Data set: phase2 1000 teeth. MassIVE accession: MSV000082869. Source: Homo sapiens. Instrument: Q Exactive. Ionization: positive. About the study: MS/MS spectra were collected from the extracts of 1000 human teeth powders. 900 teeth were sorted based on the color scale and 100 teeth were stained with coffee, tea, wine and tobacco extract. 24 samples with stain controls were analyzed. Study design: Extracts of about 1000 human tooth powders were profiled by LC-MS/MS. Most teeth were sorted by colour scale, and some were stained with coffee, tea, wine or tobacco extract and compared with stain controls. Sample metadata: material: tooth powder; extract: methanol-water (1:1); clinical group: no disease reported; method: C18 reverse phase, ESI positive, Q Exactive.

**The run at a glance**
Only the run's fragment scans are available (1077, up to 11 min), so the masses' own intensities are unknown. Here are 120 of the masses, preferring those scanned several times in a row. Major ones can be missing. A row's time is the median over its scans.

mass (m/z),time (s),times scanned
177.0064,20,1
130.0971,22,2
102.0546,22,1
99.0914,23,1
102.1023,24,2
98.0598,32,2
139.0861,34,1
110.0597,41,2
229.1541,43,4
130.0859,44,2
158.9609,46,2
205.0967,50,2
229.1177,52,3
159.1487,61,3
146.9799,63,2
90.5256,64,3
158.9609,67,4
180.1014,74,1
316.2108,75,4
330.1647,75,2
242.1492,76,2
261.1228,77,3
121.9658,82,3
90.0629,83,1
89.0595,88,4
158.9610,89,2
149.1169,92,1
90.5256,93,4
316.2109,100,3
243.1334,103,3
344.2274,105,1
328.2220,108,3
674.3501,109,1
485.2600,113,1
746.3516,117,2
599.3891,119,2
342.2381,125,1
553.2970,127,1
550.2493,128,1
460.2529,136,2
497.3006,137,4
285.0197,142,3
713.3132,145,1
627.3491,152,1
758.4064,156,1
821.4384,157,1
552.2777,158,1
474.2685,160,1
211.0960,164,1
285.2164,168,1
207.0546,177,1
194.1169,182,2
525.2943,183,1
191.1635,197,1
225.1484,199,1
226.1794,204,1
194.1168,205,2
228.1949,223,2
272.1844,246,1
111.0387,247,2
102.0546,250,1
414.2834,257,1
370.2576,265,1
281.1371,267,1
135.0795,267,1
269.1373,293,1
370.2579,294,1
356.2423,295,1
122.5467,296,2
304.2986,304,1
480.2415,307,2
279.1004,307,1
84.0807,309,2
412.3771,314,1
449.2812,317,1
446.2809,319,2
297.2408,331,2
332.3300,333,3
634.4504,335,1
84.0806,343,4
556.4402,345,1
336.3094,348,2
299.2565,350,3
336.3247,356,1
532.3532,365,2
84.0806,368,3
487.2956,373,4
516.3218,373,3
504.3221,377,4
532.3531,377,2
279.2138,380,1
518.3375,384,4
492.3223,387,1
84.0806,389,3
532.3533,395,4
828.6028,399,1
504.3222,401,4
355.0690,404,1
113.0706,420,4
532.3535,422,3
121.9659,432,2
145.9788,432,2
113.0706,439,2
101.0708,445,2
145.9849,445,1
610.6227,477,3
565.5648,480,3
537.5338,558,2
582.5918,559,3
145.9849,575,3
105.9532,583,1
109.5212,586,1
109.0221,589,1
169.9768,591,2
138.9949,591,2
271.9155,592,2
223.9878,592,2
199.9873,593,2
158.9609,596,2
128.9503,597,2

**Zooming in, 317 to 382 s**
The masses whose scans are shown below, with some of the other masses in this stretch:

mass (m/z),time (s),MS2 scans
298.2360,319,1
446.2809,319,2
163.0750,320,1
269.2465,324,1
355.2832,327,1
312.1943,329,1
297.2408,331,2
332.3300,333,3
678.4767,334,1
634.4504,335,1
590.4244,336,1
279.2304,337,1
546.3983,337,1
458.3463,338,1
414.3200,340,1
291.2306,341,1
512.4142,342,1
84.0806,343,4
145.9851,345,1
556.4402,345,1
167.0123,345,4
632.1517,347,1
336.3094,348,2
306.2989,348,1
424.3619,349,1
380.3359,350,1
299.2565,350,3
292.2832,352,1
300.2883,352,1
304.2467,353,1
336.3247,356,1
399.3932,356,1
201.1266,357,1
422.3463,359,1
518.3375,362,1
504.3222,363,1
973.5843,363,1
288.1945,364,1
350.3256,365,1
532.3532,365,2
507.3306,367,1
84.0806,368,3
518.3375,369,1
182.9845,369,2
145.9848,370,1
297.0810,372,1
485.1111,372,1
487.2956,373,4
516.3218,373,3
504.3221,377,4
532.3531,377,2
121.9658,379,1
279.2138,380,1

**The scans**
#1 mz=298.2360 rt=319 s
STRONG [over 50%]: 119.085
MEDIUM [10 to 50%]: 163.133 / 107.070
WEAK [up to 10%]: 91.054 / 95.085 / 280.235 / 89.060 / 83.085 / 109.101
Ion C17H32NO3+, likely [M+NH4]+ of C17H28O3; structure open. (p = 0.92). Class: Benzene and substituted derivatives.
Ranked candidates for C17H28O3 [M+NH4]+:
CCCCOCCOCCOC(C)(C)c1ccccc1 (in silico), p=14%
none of these, p=86%
Peak assignments:
83.085 = C6H11+
91.054 = C7H7+
95.085 = C7H11+
107.070 = C4H11O3+
109.101 = C8H13+
119.085 = C9H11+
163.133 = C8H19O3+

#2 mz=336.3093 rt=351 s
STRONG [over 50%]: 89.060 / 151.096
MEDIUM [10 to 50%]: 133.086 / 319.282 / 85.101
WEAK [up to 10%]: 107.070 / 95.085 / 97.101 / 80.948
Likely Triethylene Glycol Monododecyl Ether, CCCCCCCCCCCCOCCOCCOCCO or a close isomer (C18H38O4, [M+NH4]+). (p = 0.72). Class: Organooxygen compounds.
Peak assignments:
85.101 = C6H13+
95.085 = C7H11+
97.101 = C7H13+
107.070 = C4H11O3+
151.096 = C6H15O4+
319.282 = C18H39O4+

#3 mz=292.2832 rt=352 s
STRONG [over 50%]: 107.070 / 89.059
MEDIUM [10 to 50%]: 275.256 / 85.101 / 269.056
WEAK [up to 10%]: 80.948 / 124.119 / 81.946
Tentatively 2-(2-dodecoxyethoxy)ethanol, CCCCCCCCCCCCOCCOCCO or a related isomer (C16H34O3, [M+NH4]+). (p = 0.53). Class: Organooxygen compounds.
Peak assignments:
85.101 = C6H13+
107.070 = C4H11O3+
275.256 = C16H35O3+

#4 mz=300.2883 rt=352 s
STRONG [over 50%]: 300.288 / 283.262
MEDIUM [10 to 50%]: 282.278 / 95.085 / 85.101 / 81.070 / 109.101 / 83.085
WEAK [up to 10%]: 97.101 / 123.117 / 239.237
Likely Palmitoylethanolamide, CCCCCCCCCCCCCCCC(=O)NCCO or a close isomer (C18H37NO2, [M+H]+). (p = 0.76). Class: Organonitrogen compounds.
Peak assignments:
81.070 = C6H9+
83.085 = C6H11+
85.101 = C6H13+
95.085 = C7H11+
97.101 = C7H13+
109.101 = C8H13+
123.117 = C9H15+
239.237 = C16H31O+
282.278 = C18H36NO+
283.262 = C18H35O2+
300.288 = C18H38NO2+ precursor

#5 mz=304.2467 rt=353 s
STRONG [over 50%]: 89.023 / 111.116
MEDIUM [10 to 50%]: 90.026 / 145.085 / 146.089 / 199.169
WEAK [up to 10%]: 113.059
Small ions: 145.085 C7H13O3+, 111.116 C8H15+, 89.023 C3H5O3+. Formula candidates: C16H34NO4+ 0.44.

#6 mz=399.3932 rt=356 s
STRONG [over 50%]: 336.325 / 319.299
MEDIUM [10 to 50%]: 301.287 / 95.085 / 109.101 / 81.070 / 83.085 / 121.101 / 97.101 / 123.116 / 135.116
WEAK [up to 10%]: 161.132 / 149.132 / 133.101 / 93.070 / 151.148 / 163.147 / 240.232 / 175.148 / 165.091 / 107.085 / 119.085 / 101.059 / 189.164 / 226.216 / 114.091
Ion formula probably C24H51N2O2+. Another ion of the same compound would help confirm this. (p = 0.67).
Peak assignments:
81.070 = C6H9+
83.085 = C6H11+
93.070 = C7H9+
95.085 = C7H11+
97.101 = C7H13+
101.059 = C5H9O2+
107.085 = C8H11+
109.101 = C8H13+
114.091 = C6H12NO+
119.085 = C9H11+
121.101 = C9H13+
123.116 = C9H15+
133.101 = C10H13+
135.116 = C10H15+
149.132 = C11H17+
151.148 = C11H19+
161.132 = C12H17+
163.147 = C12H19+
175.148 = C13H19+
189.164 = C14H21+
226.216 = C14H28NO+
240.232 = C15H30NO+
336.325 = C22H42NO+

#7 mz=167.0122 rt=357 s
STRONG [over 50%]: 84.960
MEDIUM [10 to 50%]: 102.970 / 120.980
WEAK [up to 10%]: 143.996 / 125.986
Likely inorganic or metal-containing ion. (p = 0.80)

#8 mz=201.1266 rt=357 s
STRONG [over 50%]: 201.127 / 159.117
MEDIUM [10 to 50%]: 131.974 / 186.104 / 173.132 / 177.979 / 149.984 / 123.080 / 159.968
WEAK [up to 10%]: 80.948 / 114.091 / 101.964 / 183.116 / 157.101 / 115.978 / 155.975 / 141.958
Composition C14H17O+; not identified further. A better scan would help confirm this. (p = 0.97).
Ranked candidates for C14H18O2 [M+H-H2O]+:
Pterosin B, Cc1cc2c(c(C)c1CCO)C(=O)C(C)C2, p=17%
Cc1cc2c(c(C)c1CO)C(=O)C(C)(C)C2 (in silico), p=6%
none of these, p=77%
Peak assignments:
123.080 = C8H11O+
157.101 = C12H13+
159.117 = C12H15+
173.132 = C13H17+
183.116 = C14H15+
186.104 = C13H14O+•
201.127 = C14H17O+ precursor

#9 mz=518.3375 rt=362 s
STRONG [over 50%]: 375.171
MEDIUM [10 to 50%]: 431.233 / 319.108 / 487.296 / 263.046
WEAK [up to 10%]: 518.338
Losses from the precursor: CH5N to 487.296. Formula candidates: C30H49NO4P+ 0.38.

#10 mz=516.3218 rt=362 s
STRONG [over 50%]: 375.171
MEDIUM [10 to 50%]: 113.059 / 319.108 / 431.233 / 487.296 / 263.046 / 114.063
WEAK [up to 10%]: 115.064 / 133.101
Ion formula probably C32H42N3O3+. A better scan would help confirm this. (p = 0.64).
Peak assignments:
113.059 = C6H9O2+
133.101 = C10H13+
319.108 = C19H15N2O3+
431.233 = C27H31N2O3+
487.296 = C31H39N2O3+

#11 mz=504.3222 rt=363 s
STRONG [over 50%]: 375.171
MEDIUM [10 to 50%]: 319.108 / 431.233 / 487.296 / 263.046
[M+NH4]+ of C29H43O4P; best candidate, uncertain: CC(C)(C)c1cc2c(c(C(C)(C)C)c1)OP(=O)(O)Oc1c(cc(C(C)(C)C)cc1C(C)(C)C)C2. (p = 0.63).
Ranked candidates for C29H43O4P [M+NH4]+:
CC(C)(C)c1cc2c(c(C(C)(C)C)c1)OP(=O)(O)Oc1c(cc(C(C)(C)C)cc1C(C)(C)C)C2, p=63%
none of these, p=37%
Peak assignments:
263.046 = C13H12O4P+
319.108 = C17H20O4P+
375.171 = C21H28O4P+
431.233 = C25H36O4P+
487.296 = C29H44O4P+

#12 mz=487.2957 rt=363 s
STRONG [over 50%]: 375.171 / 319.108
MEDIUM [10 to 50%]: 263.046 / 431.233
[M+H]+ of C29H43O4P; best candidate, uncertain: CC(C)(C)c1cc2c(c(C(C)(C)C)c1)OP(=O)(O)Oc1c(cc(C(C)(C)C)cc1C(C)(C)C)C2. (p = 0.54). Class: Organic phosphoric acids and derivatives.
Ranked candidates for C29H43O4P [M+H]+:
CC(C)(C)c1cc2c(c(C(C)(C)C)c1)OP(=O)(O)Oc1c(cc(C(C)(C)C)cc1C(C)(C)C)C2, p=54%
CC(C)(C)c1ccc2c(C(C)(C)C)c1Cc1c(C(C)(C)C)ccc(c1C(C)(C)C)OP(=O)(O)O2, p=4%
COP1(=O)Oc2c(cc(C(C)(C)C)cc2C(C)(C)C)-c2cc(C(C)(C)C)cc(C(C)(C)C)c2O1, p=4%
CC(C)(C)c1cc2c(c(C(C)(C)C)c1)Cc1c(cc(C(C)(C)C)cc1C(C)(C)C)OP(=O)(O)O2, p=4%
none of these, p=34%
Peak assignments:
263.046 = C13H12O4P+
319.108 = C17H20O4P+
375.171 = C21H28O4P+
431.233 = C25H36O4P+

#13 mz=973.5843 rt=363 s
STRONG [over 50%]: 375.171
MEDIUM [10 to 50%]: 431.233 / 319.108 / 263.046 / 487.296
Elutes with scan 11, and the two masses fit one molecule, C29H43O4P, as [M+NH4]+ there and [2M+H]+ here. The ion is then C58H87O8P2+.
Peak assignments:
263.046 = C13H12O4P+
319.108 = C17H20O4P+
375.171 = C21H28O4P+
431.233 = C25H36O4P+

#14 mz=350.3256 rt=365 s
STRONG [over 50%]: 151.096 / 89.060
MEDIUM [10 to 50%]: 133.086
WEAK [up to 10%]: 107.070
Tentatively 2-[2-(2-tridecoxyethoxy)ethoxy]ethanol, CCCCCCCCCCCCCOCCOCCOCCO or a related isomer (C19H40O4, [M+NH4]+). (p = 0.50). Class: Organooxygen compounds.
Peak assignments:
107.070 = C4H11O3+
151.096 = C6H15O4+

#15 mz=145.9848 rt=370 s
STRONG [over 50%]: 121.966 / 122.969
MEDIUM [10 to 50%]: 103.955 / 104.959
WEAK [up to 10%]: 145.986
Likely inorganic or metal-containing ion. (p = 0.80)

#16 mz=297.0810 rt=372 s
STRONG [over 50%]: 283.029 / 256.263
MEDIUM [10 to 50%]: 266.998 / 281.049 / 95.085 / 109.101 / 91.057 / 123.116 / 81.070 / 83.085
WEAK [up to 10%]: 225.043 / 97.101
Likely metal adduct ion. A better scan would help confirm this. (p = 0.75)

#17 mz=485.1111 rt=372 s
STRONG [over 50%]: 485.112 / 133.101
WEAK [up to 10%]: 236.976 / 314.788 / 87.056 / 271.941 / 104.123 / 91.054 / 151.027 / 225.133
Ion formula probably C23H21F3N2NaO3S+. Another ion of the same compound would help confirm this. (p = 0.89).
Peak assignments:
91.054 = C7H7+
133.101 = C10H13+
485.112 = C23H21F3N2NaO3S+ precursor

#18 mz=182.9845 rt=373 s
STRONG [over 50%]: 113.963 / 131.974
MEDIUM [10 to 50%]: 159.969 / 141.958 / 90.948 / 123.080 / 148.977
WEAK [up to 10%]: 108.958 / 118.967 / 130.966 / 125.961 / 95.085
Likely inorganic or metal-containing ion. (p = 0.80)

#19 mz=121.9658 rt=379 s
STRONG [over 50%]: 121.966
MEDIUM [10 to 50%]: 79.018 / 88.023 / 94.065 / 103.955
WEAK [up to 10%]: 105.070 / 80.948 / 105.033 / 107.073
Losses from the precursor: H2O to 103.955.

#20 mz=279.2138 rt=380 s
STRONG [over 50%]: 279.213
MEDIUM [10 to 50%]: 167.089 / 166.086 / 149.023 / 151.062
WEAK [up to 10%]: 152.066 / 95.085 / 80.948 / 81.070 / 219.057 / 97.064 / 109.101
Composition C17H28NO2+; not identified further. What was isolated is the M+1 isotope of that ion.

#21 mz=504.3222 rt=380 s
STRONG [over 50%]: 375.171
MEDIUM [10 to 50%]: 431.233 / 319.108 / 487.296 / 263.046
This mass peaks at the same time as that of scan 12, and the two masses fit one molecule, C29H43O4P, as [M+H]+ there and [M+NH4]+ here. [M+NH4]+ of C29H43O4P; best candidate, uncertain: CC(C)(C)c1cc2c(c(C(C)(C)C)c1)OP(=O)(O)Oc1c(cc(C(C)(C)C)cc1C(C)(C)C)C2. (p = 0.63).
Ranked candidates for C29H43O4P [M+NH4]+:
CC(C)(C)c1cc2c(c(C(C)(C)C)c1)OP(=O)(O)Oc1c(cc(C(C)(C)C)cc1C(C)(C)C)C2, p=63%
none of these, p=37%
Peak assignments:
263.046 = C13H12O4P+
319.108 = C17H20O4P+
375.171 = C21H28O4P+
431.233 = C25H36O4P+
487.296 = C29H44O4P+

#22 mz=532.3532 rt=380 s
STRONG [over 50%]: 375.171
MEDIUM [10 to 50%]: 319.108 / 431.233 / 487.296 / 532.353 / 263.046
Losses from the precursor: C2H7N to 487.296. Formula candidates: C31H51NO4P+ 0.38.

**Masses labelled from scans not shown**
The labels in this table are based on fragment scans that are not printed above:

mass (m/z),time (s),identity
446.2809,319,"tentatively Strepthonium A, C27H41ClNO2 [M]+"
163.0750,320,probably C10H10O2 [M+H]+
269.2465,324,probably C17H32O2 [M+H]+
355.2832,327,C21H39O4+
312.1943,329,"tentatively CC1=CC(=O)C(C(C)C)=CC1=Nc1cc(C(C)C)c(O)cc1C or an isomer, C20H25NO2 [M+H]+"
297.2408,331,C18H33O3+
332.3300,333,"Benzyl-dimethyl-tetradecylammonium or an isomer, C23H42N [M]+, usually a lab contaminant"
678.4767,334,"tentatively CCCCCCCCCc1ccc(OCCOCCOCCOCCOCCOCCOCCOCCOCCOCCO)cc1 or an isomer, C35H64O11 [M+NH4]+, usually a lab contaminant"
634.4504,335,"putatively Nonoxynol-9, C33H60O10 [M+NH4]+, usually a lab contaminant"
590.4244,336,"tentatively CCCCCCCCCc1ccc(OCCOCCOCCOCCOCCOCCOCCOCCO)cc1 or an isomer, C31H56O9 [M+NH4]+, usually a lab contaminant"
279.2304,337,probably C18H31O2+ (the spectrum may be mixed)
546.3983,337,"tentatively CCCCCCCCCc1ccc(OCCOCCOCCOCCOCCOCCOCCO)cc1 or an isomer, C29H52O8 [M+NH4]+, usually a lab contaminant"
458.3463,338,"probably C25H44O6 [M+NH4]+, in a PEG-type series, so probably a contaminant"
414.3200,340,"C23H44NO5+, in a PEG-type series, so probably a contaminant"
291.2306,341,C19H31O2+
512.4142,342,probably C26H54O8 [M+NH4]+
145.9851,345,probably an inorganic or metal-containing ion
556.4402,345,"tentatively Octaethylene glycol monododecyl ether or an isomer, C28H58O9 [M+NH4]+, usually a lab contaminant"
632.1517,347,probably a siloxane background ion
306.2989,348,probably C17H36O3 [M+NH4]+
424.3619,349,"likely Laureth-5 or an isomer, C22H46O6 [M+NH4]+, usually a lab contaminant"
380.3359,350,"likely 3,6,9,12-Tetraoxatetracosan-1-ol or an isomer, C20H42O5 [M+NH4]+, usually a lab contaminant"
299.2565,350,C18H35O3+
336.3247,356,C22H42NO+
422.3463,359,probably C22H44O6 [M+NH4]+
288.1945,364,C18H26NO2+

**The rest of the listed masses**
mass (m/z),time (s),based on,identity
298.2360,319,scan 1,probably C17H28O3 [M+NH4]+
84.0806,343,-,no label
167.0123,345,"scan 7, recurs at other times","probably an inorganic or metal-containing ion (perhaps background, or a peak's tail)"
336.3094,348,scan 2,"likely Triethylene Glycol Monododecyl Ether or an isomer, C18H38O4 [M+NH4]+, usually a lab contaminant"
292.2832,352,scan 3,"tentatively 2-(2-dodecoxyethoxy)ethanol or an isomer, C16H34O3 [M+NH4]+, usually a lab contaminant"
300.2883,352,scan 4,"likely Palmitoylethanolamide or an isomer, C18H37NO2 [M+H]+"
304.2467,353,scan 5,no label
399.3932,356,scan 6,tentatively C24H51N2O2+
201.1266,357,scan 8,probably C14H17O+
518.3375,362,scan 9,no label
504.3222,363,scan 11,"tentatively CC(C)(C)c1cc2c(c(C(C)(C)C)c1)OP(=O)(O)Oc1c(cc(C(C)(C)C)cc1C(C)(C)C)C2, C29H43O4P [M+NH4]+, usually a lab contaminant"
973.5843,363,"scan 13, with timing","probably [2M+H]+ of the molecule that gives 504.3222 (C29H43O4P), usually a lab contaminant"
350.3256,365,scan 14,"tentatively 2-[2-(2-tridecoxyethoxy)ethoxy]ethanol or an isomer, C19H40O4 [M+NH4]+, usually a lab contaminant"
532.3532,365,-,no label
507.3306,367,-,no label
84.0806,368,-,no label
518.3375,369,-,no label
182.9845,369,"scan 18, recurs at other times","probably an inorganic or metal-containing ion (perhaps background, or a peak's tail)"
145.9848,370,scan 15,probably an inorganic or metal-containing ion
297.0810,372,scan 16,probably a metal adduct ion
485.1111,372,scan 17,tentatively C23H21F3N2NaO3S+
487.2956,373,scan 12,"tentatively CC(C)(C)c1cc2c(c(C(C)(C)C)c1)OP(=O)(O)Oc1c(cc(C(C)(C)C)cc1C(C)(C)C)C2, C29H43O4P [M+H]+, usually a lab contaminant"
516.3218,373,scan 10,tentatively C32H42N3O3+
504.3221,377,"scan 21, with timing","probably [M+NH4]+ of the molecule that gives 487.2956 (C29H43O4P), usually a lab contaminant"
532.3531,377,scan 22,no label
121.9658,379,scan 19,no label
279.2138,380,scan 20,perhaps an isotope peak of C17H28NO2+

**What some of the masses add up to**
- At 363 s, 2 masses probably come from one molecule, tentatively CC(C)(C)c1cc2c(c(C(C)(C)C)c1)OP(=O)(O)Oc1c(cc(C(C)(C)C)cc1C(C)(C)C)C2 (C29H43O4P), usually a lab contaminant: 504.3222 [M+NH4]+ and 973.5843 [2M+H]+.
- At 373 s, 2 masses probably come from one molecule, tentatively CC(C)(C)c1cc2c(c(C(C)(C)C)c1)OP(=O)(O)Oc1c(cc(C(C)(C)C)cc1C(C)(C)C)C2 (C29H43O4P), usually a lab contaminant: 487.2956 [M+H]+ and 504.3221 [M+NH4]+.